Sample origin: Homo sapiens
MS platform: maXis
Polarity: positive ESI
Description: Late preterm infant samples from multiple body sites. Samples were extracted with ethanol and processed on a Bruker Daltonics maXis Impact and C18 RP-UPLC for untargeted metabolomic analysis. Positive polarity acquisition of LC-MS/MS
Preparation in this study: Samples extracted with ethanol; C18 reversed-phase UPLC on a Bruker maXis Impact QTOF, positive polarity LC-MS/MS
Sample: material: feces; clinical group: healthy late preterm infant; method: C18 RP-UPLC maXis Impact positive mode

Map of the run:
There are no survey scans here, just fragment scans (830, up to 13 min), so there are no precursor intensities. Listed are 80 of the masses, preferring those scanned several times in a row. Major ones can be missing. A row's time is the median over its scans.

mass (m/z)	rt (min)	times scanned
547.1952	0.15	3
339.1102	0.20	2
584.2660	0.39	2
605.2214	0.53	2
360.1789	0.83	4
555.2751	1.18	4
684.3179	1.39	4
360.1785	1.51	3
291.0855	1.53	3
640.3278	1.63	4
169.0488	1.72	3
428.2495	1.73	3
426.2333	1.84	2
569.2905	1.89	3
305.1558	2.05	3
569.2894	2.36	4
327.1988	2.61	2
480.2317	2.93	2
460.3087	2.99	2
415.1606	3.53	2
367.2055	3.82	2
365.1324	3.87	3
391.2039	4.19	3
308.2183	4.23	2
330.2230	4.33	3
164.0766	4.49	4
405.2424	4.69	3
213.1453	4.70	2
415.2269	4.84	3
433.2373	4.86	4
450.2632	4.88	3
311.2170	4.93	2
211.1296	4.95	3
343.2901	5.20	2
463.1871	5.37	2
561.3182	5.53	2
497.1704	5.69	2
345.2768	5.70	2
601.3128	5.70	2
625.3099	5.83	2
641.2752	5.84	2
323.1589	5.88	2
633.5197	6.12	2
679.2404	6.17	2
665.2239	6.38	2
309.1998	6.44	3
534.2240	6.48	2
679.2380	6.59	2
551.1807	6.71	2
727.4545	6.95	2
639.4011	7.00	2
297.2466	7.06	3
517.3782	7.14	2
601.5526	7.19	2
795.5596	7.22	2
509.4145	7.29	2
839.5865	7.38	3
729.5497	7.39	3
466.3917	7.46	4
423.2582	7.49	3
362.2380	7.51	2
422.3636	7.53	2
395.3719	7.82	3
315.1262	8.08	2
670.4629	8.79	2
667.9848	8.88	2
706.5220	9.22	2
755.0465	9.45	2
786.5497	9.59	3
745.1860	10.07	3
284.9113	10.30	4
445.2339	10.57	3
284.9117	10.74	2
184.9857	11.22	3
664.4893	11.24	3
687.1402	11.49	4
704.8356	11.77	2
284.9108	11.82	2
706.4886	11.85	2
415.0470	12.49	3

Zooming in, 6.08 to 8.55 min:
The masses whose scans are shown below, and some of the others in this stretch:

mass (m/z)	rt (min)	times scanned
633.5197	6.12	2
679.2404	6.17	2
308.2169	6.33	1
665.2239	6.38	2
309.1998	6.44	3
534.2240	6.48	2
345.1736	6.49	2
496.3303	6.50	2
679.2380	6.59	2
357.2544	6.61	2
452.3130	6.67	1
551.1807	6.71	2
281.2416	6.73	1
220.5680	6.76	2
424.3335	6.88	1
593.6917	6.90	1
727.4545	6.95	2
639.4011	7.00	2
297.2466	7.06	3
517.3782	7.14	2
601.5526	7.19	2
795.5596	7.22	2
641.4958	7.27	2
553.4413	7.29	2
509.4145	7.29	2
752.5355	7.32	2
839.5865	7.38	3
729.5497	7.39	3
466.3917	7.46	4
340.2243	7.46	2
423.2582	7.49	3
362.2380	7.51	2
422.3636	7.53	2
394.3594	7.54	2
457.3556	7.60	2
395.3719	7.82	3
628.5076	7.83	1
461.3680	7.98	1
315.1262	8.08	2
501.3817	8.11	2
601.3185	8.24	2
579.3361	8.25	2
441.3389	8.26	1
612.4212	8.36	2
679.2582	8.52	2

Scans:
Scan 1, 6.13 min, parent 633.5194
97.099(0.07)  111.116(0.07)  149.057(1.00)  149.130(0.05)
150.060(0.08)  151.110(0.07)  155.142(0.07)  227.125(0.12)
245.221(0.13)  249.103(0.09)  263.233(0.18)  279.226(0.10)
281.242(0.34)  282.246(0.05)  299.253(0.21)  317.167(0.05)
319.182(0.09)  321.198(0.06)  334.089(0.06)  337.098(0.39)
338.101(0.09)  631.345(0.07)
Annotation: Low-mass fragments fit 111.116 C8H15+, 97.099 C7H13+.

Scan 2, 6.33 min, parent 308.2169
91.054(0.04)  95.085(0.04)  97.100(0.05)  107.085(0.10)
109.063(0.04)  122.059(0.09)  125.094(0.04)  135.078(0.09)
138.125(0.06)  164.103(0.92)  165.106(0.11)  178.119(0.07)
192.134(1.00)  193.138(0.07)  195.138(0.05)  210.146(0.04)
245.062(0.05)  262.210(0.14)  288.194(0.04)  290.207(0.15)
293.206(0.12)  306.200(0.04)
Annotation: Precursor loses H2O to 290.207, CH2O2 to 262.210. Low-mass fragments fit 97.100 C7H13+.

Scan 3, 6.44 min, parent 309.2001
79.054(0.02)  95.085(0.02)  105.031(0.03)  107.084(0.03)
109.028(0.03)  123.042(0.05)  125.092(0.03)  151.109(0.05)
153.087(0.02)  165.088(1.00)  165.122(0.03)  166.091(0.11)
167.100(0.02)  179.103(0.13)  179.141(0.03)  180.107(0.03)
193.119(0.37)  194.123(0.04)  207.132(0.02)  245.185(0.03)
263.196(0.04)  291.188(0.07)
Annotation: Formula candidates: C13H29N2O6+, score 0.11.

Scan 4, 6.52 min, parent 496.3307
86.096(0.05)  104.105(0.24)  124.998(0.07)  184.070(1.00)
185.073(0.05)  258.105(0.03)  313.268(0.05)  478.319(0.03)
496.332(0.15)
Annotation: Low-mass fragments fit 104.105 C5H14NO+, 86.096 C5H12N+. Often a marker: 104.105 (choline); isomers are possible.

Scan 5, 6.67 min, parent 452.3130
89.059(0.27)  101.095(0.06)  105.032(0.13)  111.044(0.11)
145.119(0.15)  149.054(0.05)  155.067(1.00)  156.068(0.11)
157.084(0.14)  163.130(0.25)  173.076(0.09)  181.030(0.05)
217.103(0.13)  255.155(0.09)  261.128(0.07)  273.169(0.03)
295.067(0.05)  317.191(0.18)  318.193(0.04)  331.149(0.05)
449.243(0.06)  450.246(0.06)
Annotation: Low-mass fragments fit 163.130 C8H19O3+, 89.059 C4H9O2+. Often a marker: 89.059 (polyethylene glycol unit); isomers are possible. Formula candidates: C24H42N3O5+, score 0.10.

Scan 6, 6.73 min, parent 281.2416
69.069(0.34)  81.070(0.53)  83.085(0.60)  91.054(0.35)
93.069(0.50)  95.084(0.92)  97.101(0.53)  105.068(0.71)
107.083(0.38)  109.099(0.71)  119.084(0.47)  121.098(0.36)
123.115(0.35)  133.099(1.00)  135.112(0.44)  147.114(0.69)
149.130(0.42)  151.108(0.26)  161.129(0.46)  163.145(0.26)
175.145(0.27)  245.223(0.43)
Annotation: Low-mass fragments fit 69.069 C5H9+.

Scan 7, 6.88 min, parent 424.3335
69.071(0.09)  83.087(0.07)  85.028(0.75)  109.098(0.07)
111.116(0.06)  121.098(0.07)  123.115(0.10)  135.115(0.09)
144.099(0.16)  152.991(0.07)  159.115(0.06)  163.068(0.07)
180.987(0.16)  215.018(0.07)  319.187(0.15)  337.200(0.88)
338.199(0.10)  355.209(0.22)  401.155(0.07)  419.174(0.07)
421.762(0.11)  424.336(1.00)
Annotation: Low-mass fragments fit 111.116 C8H15+, 83.087 C6H11+, 69.071 C5H9+.

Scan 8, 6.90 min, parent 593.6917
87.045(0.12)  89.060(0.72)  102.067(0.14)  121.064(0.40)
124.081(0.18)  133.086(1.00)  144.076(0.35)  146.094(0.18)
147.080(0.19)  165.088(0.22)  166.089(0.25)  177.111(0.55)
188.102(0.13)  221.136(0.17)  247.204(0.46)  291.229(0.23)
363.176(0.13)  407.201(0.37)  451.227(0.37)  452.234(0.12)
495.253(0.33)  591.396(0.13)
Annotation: Low-mass fragments fit 89.060 C4H9O2+, 87.045 C4H7O2+. Often a marker: 89.060 (polyethylene glycol unit); isomers are possible.

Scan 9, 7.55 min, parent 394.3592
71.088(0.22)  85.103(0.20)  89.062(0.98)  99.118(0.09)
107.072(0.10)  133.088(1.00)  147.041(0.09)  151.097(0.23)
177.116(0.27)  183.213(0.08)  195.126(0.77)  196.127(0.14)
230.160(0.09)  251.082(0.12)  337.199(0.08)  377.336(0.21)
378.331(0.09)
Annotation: Low-mass fragments fit 99.118 C7H15+, 85.103 C6H13+.

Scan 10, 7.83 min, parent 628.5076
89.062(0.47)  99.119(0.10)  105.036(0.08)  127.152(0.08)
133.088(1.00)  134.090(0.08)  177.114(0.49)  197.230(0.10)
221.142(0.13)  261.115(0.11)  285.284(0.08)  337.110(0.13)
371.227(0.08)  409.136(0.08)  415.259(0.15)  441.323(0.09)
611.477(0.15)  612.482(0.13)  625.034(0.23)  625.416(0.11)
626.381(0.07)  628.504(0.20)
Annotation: Best ion formula, uncertain: C32H70NO10+. A better scan would help confirm this.
Assigned peaks:
- m/z 371.227 C16H35O9+

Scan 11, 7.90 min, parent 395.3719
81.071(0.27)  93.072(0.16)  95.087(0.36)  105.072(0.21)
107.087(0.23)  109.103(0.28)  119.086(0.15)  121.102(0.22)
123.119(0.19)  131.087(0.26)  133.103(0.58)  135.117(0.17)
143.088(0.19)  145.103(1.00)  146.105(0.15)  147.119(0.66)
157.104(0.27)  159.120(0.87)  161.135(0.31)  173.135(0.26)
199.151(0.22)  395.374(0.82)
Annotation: Low-mass fragments fit 135.117 C10H15+, 121.102 C9H13+, 81.071 C6H9+.

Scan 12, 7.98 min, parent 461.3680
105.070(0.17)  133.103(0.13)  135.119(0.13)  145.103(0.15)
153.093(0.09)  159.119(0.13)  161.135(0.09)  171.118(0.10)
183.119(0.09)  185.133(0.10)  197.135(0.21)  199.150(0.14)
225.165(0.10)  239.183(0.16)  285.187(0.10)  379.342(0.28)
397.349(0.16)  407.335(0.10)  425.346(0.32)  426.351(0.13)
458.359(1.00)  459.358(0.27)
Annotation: Best ion formula, uncertain: C29H49O4+. A better scan would help confirm this. Much of the strong signal is not assigned to this ion.

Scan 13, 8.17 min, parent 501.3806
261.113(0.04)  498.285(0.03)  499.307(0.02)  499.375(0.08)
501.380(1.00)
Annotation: Best ion formula, uncertain: C26H54NaO7+. Another ion of the same compound would help confirm this.

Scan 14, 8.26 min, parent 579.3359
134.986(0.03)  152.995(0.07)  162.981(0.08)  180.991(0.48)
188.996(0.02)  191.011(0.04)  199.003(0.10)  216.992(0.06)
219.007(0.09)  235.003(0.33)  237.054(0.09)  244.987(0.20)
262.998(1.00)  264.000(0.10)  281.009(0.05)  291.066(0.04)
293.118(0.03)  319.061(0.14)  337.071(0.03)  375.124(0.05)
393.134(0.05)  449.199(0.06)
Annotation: Best ion formula, uncertain: C28H52O10P+. A better scan would help confirm this.

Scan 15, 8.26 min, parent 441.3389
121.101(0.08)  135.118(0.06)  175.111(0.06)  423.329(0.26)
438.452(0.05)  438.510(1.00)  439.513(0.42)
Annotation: Best ion formula, uncertain: C29H45O3+. A better scan would help confirm this. Much of the strong signal is not assigned to this ion.

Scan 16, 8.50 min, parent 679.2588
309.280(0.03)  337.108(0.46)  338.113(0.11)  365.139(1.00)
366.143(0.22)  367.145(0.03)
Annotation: Formula candidates: C33H43O15+, score 0.36; C31H44NaO15+, score 0.11.

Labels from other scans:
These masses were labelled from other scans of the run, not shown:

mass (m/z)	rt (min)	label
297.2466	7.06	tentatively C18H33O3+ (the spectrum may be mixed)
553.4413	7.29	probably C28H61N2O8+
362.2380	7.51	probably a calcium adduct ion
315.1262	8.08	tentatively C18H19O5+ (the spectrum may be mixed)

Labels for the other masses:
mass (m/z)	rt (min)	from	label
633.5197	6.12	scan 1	unassigned
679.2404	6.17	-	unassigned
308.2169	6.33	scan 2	unassigned
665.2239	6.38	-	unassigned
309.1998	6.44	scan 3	unassigned
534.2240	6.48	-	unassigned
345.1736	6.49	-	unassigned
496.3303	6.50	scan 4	unassigned
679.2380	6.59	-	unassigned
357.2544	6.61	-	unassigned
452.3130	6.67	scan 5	unassigned
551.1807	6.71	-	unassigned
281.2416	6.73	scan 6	unassigned
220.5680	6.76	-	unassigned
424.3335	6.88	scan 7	unassigned
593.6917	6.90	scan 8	unassigned
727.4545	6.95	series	likely an ethoxylated polymer, in a series 44.026 Da apart in neutral mass
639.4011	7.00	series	likely an ethoxylated polymer, in a series 44.026 Da apart in neutral mass
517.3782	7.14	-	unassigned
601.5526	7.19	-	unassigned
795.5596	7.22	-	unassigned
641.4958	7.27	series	likely an ethoxylated polymer, in a series 44.026 Da apart in neutral mass
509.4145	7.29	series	likely an ethoxylated polymer, in a series 44.026 Da apart in neutral mass
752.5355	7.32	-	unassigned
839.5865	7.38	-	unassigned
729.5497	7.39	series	likely an ethoxylated polymer, in a series 44.026 Da apart in neutral mass
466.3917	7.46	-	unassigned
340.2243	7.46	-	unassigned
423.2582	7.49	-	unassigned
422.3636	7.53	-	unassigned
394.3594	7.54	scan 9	unassigned
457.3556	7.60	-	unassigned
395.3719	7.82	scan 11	unassigned
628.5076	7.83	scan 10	tentatively C32H70NO10+
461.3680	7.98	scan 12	tentatively C29H49O4+ (the spectrum may be mixed)
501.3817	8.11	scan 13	tentatively C26H54NaO7+
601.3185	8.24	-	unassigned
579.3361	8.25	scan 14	tentatively C28H52O10P+
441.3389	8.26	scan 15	tentatively C29H45O3+ (the spectrum may be mixed)
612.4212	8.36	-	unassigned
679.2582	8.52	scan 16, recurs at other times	unassigned (perhaps background, or a peak's tail)